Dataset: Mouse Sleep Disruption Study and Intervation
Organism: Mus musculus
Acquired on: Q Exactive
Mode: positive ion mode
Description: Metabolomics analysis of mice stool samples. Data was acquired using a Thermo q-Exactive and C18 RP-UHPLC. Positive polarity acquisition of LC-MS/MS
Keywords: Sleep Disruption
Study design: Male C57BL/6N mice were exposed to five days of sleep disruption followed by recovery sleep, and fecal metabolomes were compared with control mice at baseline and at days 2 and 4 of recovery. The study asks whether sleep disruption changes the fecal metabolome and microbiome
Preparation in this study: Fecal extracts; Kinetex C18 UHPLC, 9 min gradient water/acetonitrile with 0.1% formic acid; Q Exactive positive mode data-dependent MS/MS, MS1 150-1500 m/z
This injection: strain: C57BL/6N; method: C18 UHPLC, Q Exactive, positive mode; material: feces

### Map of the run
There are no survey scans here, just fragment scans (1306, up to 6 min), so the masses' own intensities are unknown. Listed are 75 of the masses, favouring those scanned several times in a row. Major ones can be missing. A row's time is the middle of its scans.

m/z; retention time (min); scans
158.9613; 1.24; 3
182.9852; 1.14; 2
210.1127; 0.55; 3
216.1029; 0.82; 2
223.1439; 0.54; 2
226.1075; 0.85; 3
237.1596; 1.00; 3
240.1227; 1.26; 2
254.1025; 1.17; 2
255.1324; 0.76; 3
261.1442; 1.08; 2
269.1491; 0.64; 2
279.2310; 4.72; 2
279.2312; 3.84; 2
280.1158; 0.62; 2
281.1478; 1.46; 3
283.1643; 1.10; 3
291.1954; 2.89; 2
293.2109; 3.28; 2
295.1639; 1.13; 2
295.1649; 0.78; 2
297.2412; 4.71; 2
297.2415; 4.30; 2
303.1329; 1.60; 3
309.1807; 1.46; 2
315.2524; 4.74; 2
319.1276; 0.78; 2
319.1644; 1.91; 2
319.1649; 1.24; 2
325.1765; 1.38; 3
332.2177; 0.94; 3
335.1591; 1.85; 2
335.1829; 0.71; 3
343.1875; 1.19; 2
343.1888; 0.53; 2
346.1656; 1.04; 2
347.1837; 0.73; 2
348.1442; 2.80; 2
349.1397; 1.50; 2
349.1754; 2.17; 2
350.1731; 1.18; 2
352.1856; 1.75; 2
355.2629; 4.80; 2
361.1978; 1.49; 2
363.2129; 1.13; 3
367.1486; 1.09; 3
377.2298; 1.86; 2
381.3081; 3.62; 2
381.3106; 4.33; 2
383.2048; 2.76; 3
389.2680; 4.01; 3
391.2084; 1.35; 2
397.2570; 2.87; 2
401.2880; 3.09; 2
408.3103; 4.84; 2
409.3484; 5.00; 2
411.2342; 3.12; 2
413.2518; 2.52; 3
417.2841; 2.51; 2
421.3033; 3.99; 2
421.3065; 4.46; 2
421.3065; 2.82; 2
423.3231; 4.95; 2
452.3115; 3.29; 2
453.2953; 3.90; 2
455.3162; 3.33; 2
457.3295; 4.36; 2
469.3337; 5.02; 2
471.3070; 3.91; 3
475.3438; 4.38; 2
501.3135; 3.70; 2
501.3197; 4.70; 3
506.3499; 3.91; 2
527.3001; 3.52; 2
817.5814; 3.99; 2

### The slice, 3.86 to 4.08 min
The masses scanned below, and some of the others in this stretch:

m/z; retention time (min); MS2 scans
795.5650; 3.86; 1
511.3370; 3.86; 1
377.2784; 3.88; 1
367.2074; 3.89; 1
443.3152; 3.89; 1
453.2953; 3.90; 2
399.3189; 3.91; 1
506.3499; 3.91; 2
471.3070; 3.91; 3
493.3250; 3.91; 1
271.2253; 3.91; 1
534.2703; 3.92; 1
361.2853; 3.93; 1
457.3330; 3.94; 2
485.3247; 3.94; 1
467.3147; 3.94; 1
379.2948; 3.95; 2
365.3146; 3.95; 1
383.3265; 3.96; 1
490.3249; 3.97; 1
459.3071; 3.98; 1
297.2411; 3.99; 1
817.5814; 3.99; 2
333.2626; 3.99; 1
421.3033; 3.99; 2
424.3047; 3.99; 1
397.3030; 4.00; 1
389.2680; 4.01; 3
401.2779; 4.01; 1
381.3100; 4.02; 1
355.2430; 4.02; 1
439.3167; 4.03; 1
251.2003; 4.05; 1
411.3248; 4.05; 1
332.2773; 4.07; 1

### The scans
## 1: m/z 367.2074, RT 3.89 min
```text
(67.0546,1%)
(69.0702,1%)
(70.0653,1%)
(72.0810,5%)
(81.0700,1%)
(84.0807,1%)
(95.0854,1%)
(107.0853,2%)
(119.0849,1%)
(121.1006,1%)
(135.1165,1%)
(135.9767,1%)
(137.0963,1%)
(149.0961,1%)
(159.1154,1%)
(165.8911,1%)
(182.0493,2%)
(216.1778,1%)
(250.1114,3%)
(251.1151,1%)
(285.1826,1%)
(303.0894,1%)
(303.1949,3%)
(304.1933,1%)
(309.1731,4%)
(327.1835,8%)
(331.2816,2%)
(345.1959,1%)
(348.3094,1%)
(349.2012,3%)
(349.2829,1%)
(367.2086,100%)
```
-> Small ions: 137.0963 C9H13O+, 135.1165 C10H15+, 121.1006 C9H13+, 119.0849 C9H11+, 107.0853 C8H11+, 95.0854 C7H11+, 84.0807 C5H10N+, 81.0700 C6H9+, 72.0810 C4H10N+, 70.0653 C4H8N+, 69.0702 C5H9+, 67.0546 C5H7+.

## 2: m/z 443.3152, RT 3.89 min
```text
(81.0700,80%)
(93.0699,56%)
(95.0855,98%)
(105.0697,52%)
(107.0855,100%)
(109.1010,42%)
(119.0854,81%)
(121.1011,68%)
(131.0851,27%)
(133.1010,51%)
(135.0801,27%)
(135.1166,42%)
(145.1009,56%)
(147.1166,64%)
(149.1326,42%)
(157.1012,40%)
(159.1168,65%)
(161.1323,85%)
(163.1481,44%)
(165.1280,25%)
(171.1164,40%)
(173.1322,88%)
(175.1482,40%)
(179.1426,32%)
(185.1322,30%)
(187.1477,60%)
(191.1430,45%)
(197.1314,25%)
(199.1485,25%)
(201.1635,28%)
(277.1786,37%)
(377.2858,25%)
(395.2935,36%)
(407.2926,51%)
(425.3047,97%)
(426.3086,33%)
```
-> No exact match. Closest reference: 9-acetyl-17-hydroxy-10,14-dimethyl-20-oxahexacyclo[11.9.0.0<2,10>.0<4,9>.0<14, 19>.0<19,21>]docosane, CC(=O)C12CCCCC1CC1C3CC4OC45CC(O)CCC5(C)C3CCC12C ([M+H]+ 387.2894), shifted by +56.0262 (+C3H4O). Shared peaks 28, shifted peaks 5. Likely C28H42O4, observed as [M+H]+. Treat the relationship as a lead only.
Assigned peaks: 81.0700 C6H9+ | 93.0699 C7H9+ | 95.0855 C7H11+ | 105.0697 C8H9+ | 107.0855 C8H11+ | 109.1010 C8H13+ | 119.0854 C9H11+ | 121.1011 C9H13+ | 131.0851 C10H11+ | 133.1010 C10H13+ | 135.0801 C9H11O+ | 135.1166 C10H15+ | 145.1009 C11H13+ | 147.1166 C11H15+ | 149.1326 C11H17+ | 157.1012 C12H13+ | 159.1168 C12H15+ | 161.1323 C12H17+ | 165.1280 C11H17O+ | 171.1164 C13H15+ | 173.1322 C13H17+ | 175.1482 C13H19+ | 185.1322 C14H17+ | 187.1477 C14H19+ | 191.1430 C13H19O+ | 197.1314 C15H17+ | 199.1485 C15H19+ | 201.1635 C15H21+ | 407.2926 C28H39O2+ | 425.3047 C28H41O3+

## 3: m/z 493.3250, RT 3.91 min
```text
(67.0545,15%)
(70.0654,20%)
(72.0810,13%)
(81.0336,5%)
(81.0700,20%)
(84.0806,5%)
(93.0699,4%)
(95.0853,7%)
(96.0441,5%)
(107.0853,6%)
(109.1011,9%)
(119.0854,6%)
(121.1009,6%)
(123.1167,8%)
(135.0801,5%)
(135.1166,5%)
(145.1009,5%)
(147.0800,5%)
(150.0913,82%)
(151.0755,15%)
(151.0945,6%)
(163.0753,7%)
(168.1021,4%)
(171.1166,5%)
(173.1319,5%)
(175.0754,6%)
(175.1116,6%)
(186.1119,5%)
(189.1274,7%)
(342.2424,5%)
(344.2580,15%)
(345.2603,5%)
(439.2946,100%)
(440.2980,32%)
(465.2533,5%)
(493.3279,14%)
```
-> Tentative composition C27H45N2O6+. (p = 0.78).
Assigned peaks: 67.0545 C5H7+ | 70.0654 C4H8N+ | 72.0810 C4H10N+ | 81.0336 C5H5O+ | 81.0700 C6H9+ | 84.0806 C5H10N+ | 93.0699 C7H9+ | 95.0853 C7H11+ | 96.0441 C5H6NO+ | 107.0853 C8H11+ | 109.1011 C8H13+ | 119.0854 C9H11+ | 121.1009 C9H13+ | 123.1167 C9H15+ | 135.0801 C9H11O+ | 135.1166 C10H15+ | 145.1009 C11H13+ | 147.0800 C10H11O+ | 150.0913 C9H12NO+ | 151.0755 C9H11O2+ | 163.0753 C10H11O2+ | 168.1021 C9H14NO2+ | 171.1166 C13H15+ | 173.1319 C13H17+ | 175.0754 C11H11O2+ | 175.1116 C12H15O+ | 186.1119 C9H16NO3+ | 189.1274 C13H17O+ | 342.2424 C22H32NO2+ | 344.2580 C22H34NO2+ | 439.2946 C27H39N2O3+ | 493.3279 C27H45N2O6+ (precursor)

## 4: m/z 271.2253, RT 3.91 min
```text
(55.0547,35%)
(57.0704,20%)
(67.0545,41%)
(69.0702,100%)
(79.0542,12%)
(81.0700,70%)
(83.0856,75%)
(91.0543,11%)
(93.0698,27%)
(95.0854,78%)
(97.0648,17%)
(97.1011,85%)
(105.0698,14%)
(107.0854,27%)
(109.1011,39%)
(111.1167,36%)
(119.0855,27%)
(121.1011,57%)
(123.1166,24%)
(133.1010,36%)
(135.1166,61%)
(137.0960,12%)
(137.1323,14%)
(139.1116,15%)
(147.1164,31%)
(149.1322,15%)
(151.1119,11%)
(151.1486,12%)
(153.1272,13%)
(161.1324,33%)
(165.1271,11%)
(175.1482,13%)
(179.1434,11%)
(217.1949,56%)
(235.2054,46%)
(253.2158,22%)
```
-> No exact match. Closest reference: 16-hydroxypalmitic acid, O=C(O)CCCCCCCCCCCCCCCO ([M+H]+ 273.2424), shifted by -2.0157 (-H2). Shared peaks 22, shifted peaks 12. That gives C16H30O3 ([M+H]+). Probably two fewer hydrogens (one more ring or double bond); the site is not known. Treat the relationship as a lead only.
Assigned peaks: 55.0547 C4H7+ | 57.0704 C4H9+ | 67.0545 C5H7+ | 69.0702 C5H9+ | 79.0542 C6H7+ | 81.0700 C6H9+ | 83.0856 C6H11+ | 91.0543 C7H7+ | 93.0698 C7H9+ | 95.0854 C7H11+ | 97.0648 C6H9O+ | 97.1011 C7H13+ | 105.0698 C8H9+ | 107.0854 C8H11+ | 109.1011 C8H13+ | 111.1167 C8H15+ | 119.0855 C9H11+ | 121.1011 C9H13+ | 123.1166 C9H15+ | 133.1010 C10H13+ | 135.1166 C10H15+ | 137.0960 C9H13O+ | 137.1323 C10H17+ | 139.1116 C9H15O+ | 147.1164 C11H15+ | 149.1322 C11H17+ | 153.1272 C10H17O+ | 175.1482 C13H19+ | 217.1949 C16H25+ | 235.2054 C16H27O+ | 253.2158 C16H29O2+

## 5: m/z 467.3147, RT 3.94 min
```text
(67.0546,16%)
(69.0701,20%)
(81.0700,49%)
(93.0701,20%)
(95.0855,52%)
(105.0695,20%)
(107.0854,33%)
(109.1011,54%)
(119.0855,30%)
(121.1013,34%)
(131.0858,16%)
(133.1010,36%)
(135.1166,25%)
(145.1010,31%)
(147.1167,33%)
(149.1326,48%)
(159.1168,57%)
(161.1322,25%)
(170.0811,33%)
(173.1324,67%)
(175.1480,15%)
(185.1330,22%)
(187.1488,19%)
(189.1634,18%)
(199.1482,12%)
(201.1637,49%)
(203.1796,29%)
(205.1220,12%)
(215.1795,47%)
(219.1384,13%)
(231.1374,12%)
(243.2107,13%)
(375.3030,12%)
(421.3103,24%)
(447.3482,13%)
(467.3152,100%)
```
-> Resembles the [M+H-H2O]+ spectrum of 3-O-acetyl-11-hydroxy-beta-boswellic acid (CC(=O)OC1CCC2(C)C(CCC3(C)C2C(O)C=C2C4C(C)C(C)CCC4(C)CCC23C)C1(C)C(=O)O, m/z 497.3625); the precursor differs by -C2H6. 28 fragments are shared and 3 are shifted. Ion formula C30H43O4+. Treat the relationship as a lead only.
Assigned peaks: 67.0546 C5H7+ | 69.0701 C5H9+ | 81.0700 C6H9+ | 93.0701 C7H9+ | 95.0855 C7H11+ | 105.0695 C8H9+ | 107.0854 C8H11+ | 109.1011 C8H13+ | 119.0855 C9H11+ | 121.1013 C9H13+ | 131.0858 C10H11+ | 133.1010 C10H13+ | 135.1166 C10H15+ | 145.1010 C11H13+ | 147.1167 C11H15+ | 149.1326 C11H17+ | 159.1168 C12H15+ | 161.1322 C12H17+ | 173.1324 C13H17+ | 175.1480 C13H19+ | 185.1330 C14H17+ | 187.1488 C14H19+ | 189.1634 C14H21+ | 201.1637 C15H21+ | 203.1796 C15H23+ | 215.1795 C16H23+ | 219.1384 C14H19O2+ | 231.1374 C15H19O2+ | 467.3152 C30H43O4+ (precursor)

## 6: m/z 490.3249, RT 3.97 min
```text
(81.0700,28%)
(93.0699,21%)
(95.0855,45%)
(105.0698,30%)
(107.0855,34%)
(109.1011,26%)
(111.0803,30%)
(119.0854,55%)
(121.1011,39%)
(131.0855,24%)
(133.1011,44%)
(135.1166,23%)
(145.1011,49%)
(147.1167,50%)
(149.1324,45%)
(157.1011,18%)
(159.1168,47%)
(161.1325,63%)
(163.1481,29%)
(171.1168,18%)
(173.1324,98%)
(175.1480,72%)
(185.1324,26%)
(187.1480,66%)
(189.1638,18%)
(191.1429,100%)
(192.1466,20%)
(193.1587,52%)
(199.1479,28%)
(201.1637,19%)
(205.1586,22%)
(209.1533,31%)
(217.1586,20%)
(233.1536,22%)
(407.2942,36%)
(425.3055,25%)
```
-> Tentatively CC1(C)CCC2(C(=O)O)CCC3=C(CCC4C3(C)CCC3C4(C)CC(O)C(O)C3(C)C(=O)O)C2C1 or a related isomer (C29H44O6, [M+H]+). The selected precursor is its M+1 isotope peak. (p = 0.51)

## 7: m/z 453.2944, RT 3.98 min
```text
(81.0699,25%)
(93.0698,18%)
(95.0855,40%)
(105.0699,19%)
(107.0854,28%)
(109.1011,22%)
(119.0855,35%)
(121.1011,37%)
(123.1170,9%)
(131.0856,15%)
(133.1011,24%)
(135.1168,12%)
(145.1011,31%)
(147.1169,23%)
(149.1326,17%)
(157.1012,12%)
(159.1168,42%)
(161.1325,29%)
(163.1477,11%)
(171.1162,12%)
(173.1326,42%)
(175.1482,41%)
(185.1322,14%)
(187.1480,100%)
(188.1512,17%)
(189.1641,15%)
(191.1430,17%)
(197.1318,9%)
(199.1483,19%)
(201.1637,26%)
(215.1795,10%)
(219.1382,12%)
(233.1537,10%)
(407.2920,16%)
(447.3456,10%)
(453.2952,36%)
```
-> Tentative composition C27H42NaO4+. Another ion of the same compound would help confirm this. (p = 0.62).
Assigned peaks: 81.0699 C6H9+ | 93.0698 C7H9+ | 95.0855 C7H11+ | 105.0699 C8H9+ | 107.0854 C8H11+ | 109.1011 C8H13+ | 119.0855 C9H11+ | 121.1011 C9H13+ | 123.1170 C9H15+ | 131.0856 C10H11+ | 133.1011 C10H13+ | 135.1168 C10H15+ | 145.1011 C11H13+ | 147.1169 C11H15+ | 149.1326 C11H17+ | 157.1012 C12H13+ | 159.1168 C12H15+ | 161.1325 C12H17+ | 163.1477 C12H19+ | 171.1162 C13H15+ | 173.1326 C13H17+ | 175.1482 C13H19+ | 185.1322 C14H17+ | 187.1480 C14H19+ | 189.1641 C14H21+ | 191.1430 C13H19O+ | 197.1318 C15H17+ | 199.1483 C15H19+ | 201.1637 C15H21+ | 215.1795 C16H23+ | 219.1382 C14H19O2+ | 233.1537 C15H21O2+ | 407.2920 C26H40NaO2+ | 453.2952 C27H42NaO4+ (precursor)

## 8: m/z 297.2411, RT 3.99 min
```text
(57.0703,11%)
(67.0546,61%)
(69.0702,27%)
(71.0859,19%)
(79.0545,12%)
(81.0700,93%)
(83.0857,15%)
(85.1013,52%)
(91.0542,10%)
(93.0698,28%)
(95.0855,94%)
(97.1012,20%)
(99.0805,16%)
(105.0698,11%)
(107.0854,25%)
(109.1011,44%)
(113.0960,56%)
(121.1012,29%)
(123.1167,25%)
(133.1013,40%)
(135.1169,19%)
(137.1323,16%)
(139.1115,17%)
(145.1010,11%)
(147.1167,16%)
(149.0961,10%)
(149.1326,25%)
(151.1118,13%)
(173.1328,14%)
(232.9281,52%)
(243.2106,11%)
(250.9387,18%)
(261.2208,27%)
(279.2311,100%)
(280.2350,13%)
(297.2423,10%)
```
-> Tentatively the lipid FA 18:1;O2 (C18H34O4, [M+H-H2O]+). (p = 0.53).
Assigned peaks: 57.0703 C4H9+ | 67.0546 C5H7+ | 69.0702 C5H9+ | 71.0859 C5H11+ | 79.0545 C6H7+ | 81.0700 C6H9+ | 83.0857 C6H11+ | 85.1013 C6H13+ | 91.0542 C7H7+ | 93.0698 C7H9+ | 95.0855 C7H11+ | 97.1012 C7H13+ | 99.0805 C6H11O+ | 105.0698 C8H9+ | 107.0854 C8H11+ | 109.1011 C8H13+ | 113.0960 C7H13O+ | 121.1012 C9H13+ | 123.1167 C9H15+ | 133.1013 C10H13+ | 135.1169 C10H15+ | 137.1323 C10H17+ | 139.1115 C9H15O+ | 145.1010 C11H13+ | 147.1167 C11H15+ | 149.0961 C10H13O+ | 149.1326 C11H17+ | 151.1118 C10H15O+ | 243.2106 C18H27+ | 261.2208 C18H29O+ | 279.2311 C18H31O2+ | 297.2423 C18H33O3+ (precursor)

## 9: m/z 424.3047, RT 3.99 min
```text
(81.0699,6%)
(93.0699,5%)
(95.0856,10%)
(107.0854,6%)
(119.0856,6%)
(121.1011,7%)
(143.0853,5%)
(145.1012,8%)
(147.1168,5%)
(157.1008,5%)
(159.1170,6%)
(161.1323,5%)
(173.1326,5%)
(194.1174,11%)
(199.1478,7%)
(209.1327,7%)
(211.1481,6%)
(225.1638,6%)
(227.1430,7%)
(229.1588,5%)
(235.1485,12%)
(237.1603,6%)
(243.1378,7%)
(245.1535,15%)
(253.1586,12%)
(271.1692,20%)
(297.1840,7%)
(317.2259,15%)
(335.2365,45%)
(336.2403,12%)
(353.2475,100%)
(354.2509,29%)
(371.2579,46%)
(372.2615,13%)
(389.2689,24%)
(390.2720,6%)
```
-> Tentatively 7-Ketodeoxycholic acid, CC(CCC(=O)O)C1CCC2C3C(=O)CC4CC(O)CCC4(C)C3CC(O)C12C (C24H38O5, [M+NH4]+). (p = 0.65). Likely class: Steroids and steroid derivatives.
Assigned peaks: 81.0699 C6H9+ | 93.0699 C7H9+ | 95.0856 C7H11+ | 107.0854 C8H11+ | 119.0856 C9H11+ | 121.1011 C9H13+ | 143.0853 C11H11+ | 145.1012 C11H13+ | 147.1168 C11H15+ | 157.1008 C12H13+ | 159.1170 C12H15+ | 161.1323 C12H17+ | 173.1326 C13H17+ | 194.1174 C11H16NO2+ | 199.1478 C15H19+ | 209.1327 C16H17+ | 211.1481 C16H19+ | 225.1638 C17H21+ | 227.1430 C16H19O+ | 229.1588 C16H21O+ | 335.2365 C24H31O+ | 353.2475 C24H33O2+ | 371.2579 C24H35O3+ | 389.2689 C24H37O4+
Chance of each structure for C24H38O5 [M+NH4]+: 7-Ketodeoxycholic acid, CC(CCC(=O)O)C1CCC2C3C(=O)CC4CC(O)CCC4(C)C3CC(O)C12C 65% | something else 35%

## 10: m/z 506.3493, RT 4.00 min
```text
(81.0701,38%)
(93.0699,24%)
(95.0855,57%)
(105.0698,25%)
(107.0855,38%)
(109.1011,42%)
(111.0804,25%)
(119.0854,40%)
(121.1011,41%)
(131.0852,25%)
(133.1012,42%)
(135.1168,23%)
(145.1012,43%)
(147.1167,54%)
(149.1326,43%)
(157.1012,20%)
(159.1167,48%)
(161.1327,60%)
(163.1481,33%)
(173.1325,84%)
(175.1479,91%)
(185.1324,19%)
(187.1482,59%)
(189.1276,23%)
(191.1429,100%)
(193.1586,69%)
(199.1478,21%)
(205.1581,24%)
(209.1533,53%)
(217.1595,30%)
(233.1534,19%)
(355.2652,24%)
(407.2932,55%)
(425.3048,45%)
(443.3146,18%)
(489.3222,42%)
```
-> Ion C29H48NO6+, likely [M+NH4]+ of C29H44O6; structure open. This scan alone may not settle the call. (p = 0.77).
Assigned peaks: 81.0701 C6H9+ | 93.0699 C7H9+ | 95.0855 C7H11+ | 105.0698 C8H9+ | 107.0855 C8H11+ | 109.1011 C8H13+ | 111.0804 C7H11O+ | 119.0854 C9H11+ | 121.1011 C9H13+ | 131.0852 C10H11+ | 133.1012 C10H13+ | 135.1168 C10H15+ | 145.1012 C11H13+ | 147.1167 C11H15+ | 149.1326 C11H17+ | 157.1012 C12H13+ | 159.1167 C12H15+ | 161.1327 C12H17+ | 163.1481 C12H19+ | 173.1325 C13H17+ | 175.1479 C13H19+ | 185.1324 C14H17+ | 187.1482 C14H19+ | 189.1276 C13H17O+ | 191.1429 C13H19O+ | 193.1586 C13H21O+ | 199.1478 C15H19+ | 205.1581 C14H21O+ | 209.1533 C13H21O2+ | 217.1595 C15H21O+ | 233.1534 C15H21O2+ | 355.2652 C24H35O2+ | 407.2932 C28H39O2+ | 425.3048 C28H41O3+ | 443.3146 C28H43O4+ | 489.3222 C29H45O6+

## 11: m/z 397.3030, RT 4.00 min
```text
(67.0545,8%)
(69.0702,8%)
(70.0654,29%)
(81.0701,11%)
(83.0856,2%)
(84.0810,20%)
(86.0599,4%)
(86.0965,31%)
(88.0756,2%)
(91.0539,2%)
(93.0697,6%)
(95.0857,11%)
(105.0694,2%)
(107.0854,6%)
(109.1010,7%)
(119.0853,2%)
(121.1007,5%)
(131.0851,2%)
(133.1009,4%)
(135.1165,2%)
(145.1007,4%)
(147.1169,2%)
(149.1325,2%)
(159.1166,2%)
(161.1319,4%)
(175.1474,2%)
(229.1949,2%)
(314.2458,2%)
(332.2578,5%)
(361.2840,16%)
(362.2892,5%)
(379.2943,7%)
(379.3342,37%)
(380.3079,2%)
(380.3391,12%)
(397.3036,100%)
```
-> Tentative composition C22H41N2O4+. This spectrum alone may not be enough to confirm it. (p = 0.52).
Assigned peaks: 67.0545 C5H7+ | 69.0702 C5H9+ | 70.0654 C4H8N+ | 81.0701 C6H9+ | 83.0856 C6H11+ | 84.0810 C5H10N+ | 86.0599 C4H8NO+ | 86.0965 C5H12N+ | 88.0756 C4H10NO+ | 91.0539 C7H7+ | 93.0697 C7H9+ | 95.0857 C7H11+ | 105.0694 C8H9+ | 107.0854 C8H11+ | 109.1010 C8H13+ | 119.0853 C9H11+ | 121.1007 C9H13+ | 131.0851 C10H11+ | 133.1009 C10H13+ | 135.1165 C10H15+ | 145.1007 C11H13+ | 147.1169 C11H15+ | 149.1325 C11H17+ | 159.1166 C12H15+ | 161.1319 C12H17+ | 175.1474 C13H19+ | 332.2578 C21H34NO2+ | 361.2840 C22H37N2O2+ | 379.2943 C22H39N2O3+ | 397.3036 C22H41N2O4+ (precursor)

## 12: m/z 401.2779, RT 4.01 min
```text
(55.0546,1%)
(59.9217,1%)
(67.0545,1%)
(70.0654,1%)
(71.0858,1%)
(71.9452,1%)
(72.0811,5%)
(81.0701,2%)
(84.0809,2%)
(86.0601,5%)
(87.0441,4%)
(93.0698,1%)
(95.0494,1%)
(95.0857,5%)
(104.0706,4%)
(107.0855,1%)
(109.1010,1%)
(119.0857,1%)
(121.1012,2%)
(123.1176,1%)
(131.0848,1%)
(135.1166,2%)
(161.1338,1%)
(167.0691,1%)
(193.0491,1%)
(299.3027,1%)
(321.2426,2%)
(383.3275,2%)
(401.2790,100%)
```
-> Tentative composition C22H38N2NaO3+. Another ion of the same compound would help confirm this. (p = 0.70).
Assigned peaks: 55.0546 C4H7+ | 67.0545 C5H7+ | 70.0654 C4H8N+ | 71.0858 C5H11+ | 72.0811 C4H10N+ | 81.0701 C6H9+ | 84.0809 C5H10N+ | 86.0601 C4H8NO+ | 87.0441 C4H7O2+ | 93.0698 C7H9+ | 95.0494 C6H7O+ | 95.0857 C7H11+ | 104.0706 C4H10NO2+ | 107.0855 C8H11+ | 109.1010 C8H13+ | 119.0857 C9H11+ | 121.1012 C9H13+ | 123.1176 C9H15+ | 131.0848 C10H11+ | 135.1166 C10H15+ | 321.2426 C20H33O3+ | 401.2790 C22H38N2NaO3+ (precursor)

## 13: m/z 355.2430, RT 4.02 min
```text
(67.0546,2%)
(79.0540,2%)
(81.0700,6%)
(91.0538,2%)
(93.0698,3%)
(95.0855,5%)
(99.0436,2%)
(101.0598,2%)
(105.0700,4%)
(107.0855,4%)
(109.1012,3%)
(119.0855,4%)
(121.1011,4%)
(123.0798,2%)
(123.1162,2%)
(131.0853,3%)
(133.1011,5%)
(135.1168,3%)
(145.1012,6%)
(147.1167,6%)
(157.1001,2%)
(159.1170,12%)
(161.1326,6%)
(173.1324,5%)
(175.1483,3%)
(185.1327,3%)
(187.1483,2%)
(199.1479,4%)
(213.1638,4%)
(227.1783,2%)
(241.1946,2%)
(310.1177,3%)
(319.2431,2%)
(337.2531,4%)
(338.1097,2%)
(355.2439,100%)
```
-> Small ions: 173.1324 C13H17+, 161.1326 C12H17+, 159.1170 C12H15+, 147.1167 C11H15+, 145.1012 C11H13+, 135.1168 C10H15+, 133.1011 C10H13+, 131.0853 C10H11+, 123.1162 C9H15+, 121.1011 C9H13+, 119.0855 C9H11+, 109.1012 C8H13+, 107.0855 C8H11+, 105.0700 C8H9+, 95.0855 C7H11+, 93.0698 C7H9+, 91.0538 C7H7+, 81.0700 C6H9+, 79.0540 C6H7+, 67.0546 C5H7+. Often a marker: 91.0538 (benzyl or tropylium); isomers are possible.

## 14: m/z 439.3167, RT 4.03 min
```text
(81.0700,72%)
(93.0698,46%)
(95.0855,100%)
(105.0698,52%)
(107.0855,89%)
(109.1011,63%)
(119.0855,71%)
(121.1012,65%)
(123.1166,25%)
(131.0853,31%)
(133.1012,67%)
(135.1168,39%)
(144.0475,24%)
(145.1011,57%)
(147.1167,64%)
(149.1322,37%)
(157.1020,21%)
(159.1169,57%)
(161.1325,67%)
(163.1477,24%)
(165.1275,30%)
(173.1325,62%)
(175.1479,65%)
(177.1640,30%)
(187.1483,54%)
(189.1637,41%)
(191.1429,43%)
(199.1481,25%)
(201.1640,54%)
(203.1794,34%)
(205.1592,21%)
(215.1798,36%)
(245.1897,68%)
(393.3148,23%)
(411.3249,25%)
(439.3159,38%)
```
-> Composition C29H43O3+; not identified further. (p = 1.00).
Assigned peaks: 81.0700 C6H9+ | 93.0698 C7H9+ | 95.0855 C7H11+ | 105.0698 C8H9+ | 107.0855 C8H11+ | 109.1011 C8H13+ | 119.0855 C9H11+ | 121.1012 C9H13+ | 123.1166 C9H15+ | 131.0853 C10H11+ | 133.1012 C10H13+ | 135.1168 C10H15+ | 145.1011 C11H13+ | 147.1167 C11H15+ | 149.1322 C11H17+ | 157.1020 C12H13+ | 159.1169 C12H15+ | 161.1325 C12H17+ | 163.1477 C12H19+ | 165.1275 C11H17O+ | 173.1325 C13H17+ | 175.1479 C13H19+ | 177.1640 C13H21+ | 187.1483 C14H19+ | 189.1637 C14H21+ | 191.1429 C13H19O+ | 199.1481 C15H19+ | 201.1640 C15H21+ | 203.1794 C15H23+ | 205.1592 C14H21O+ | 215.1798 C16H23+ | 245.1897 C17H25O+ | 393.3148 C28H41O+ | 411.3249 C28H43O2+ | 439.3159 C29H43O3+ (precursor)

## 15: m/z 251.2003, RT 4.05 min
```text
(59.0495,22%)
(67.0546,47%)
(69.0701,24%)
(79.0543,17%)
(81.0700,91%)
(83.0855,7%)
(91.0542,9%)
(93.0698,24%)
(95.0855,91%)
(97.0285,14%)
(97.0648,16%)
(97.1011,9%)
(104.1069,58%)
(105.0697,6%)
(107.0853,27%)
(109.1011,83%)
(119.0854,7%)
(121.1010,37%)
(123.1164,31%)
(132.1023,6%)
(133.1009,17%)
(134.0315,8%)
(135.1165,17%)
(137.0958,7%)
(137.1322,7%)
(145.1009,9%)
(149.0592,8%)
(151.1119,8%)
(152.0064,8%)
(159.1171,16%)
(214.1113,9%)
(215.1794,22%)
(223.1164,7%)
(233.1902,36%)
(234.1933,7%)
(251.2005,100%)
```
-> Composition C16H27O2+; not identified further. (p = 1.00).
Assigned peaks: 59.0495 C3H7O+ | 67.0546 C5H7+ | 69.0701 C5H9+ | 79.0543 C6H7+ | 81.0700 C6H9+ | 83.0855 C6H11+ | 91.0542 C7H7+ | 93.0698 C7H9+ | 95.0855 C7H11+ | 97.0285 C5H5O2+ | 97.0648 C6H9O+ | 97.1011 C7H13+ | 105.0697 C8H9+ | 107.0853 C8H11+ | 109.1011 C8H13+ | 119.0854 C9H11+ | 121.1010 C9H13+ | 123.1164 C9H15+ | 133.1009 C10H13+ | 135.1165 C10H15+ | 137.0958 C9H13O+ | 137.1322 C10H17+ | 151.1119 C10H15O+ | 215.1794 C16H23+ | 233.1902 C16H25O+ | 251.2005 C16H27O2+ (precursor)

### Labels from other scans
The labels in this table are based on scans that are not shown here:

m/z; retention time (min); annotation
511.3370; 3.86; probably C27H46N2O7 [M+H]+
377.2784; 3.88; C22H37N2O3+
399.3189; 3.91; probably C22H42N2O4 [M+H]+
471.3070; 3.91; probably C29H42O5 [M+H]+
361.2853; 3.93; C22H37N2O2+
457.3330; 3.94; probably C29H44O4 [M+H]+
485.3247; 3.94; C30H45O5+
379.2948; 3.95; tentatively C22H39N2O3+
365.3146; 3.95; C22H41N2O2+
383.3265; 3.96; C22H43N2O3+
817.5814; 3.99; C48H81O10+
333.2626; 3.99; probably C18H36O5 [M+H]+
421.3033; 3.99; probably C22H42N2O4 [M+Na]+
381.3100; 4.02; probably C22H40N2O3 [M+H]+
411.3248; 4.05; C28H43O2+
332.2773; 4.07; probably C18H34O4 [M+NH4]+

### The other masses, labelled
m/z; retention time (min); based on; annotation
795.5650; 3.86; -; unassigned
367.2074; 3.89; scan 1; unassigned
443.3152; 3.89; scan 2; probably C28H42O4 [M+H]+
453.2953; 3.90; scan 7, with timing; tentatively C27H42NaO4+, though it may just be [M+H-H2O]+ of the molecule that gives 471.3070 (C29H42O5)
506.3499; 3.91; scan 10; probably C29H44O6 [M+NH4]+
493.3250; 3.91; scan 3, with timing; probably [M+H-H2O]+ of the molecule that gives 511.3370 (C27H46N2O7)
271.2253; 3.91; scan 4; probably C16H30O3 [M+H]+
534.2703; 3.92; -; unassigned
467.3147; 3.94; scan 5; C30H43O4+
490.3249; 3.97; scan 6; perhaps an isotope peak of C29H45O6+
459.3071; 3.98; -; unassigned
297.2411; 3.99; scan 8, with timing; tentatively FA 18:1;O2, C18H34O4 [M+H-H2O]+, though it may just be [M+H-2H2O]+ of the molecule that gives 333.2626 (C18H36O5)
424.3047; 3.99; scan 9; tentatively 7-Ketodeoxycholic acid, C24H38O5 [M+NH4]+
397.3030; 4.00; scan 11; tentatively C22H41N2O4+
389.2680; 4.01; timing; probably [M+H-H2O]+ of the molecule that gives 424.3047 (tentatively 7-Ketodeoxycholic acid)
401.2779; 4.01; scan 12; tentatively C22H38N2NaO3+
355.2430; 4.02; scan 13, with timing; probably [M+Na]+ of the molecule that gives 333.2626 (C18H36O5)
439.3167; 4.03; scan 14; C29H43O3+
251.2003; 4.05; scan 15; C16H27O2+

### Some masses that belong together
- At 3.86 min, 2 masses probably come from one molecule, C27H46N2O7: 511.3370 [M+H]+ and 493.3250 [M+H-H2O]+.
- At 3.99 min, 2 masses probably come from one molecule, C18H36O5: 333.2626 [M+H]+ and 355.2430 [M+Na]+.
- At 3.99 min, 2 masses probably come from one molecule, tentatively 7-Ketodeoxycholic acid (C24H38O5): 424.3047 [M+NH4]+ and 389.2680 [M+H-H2O]+.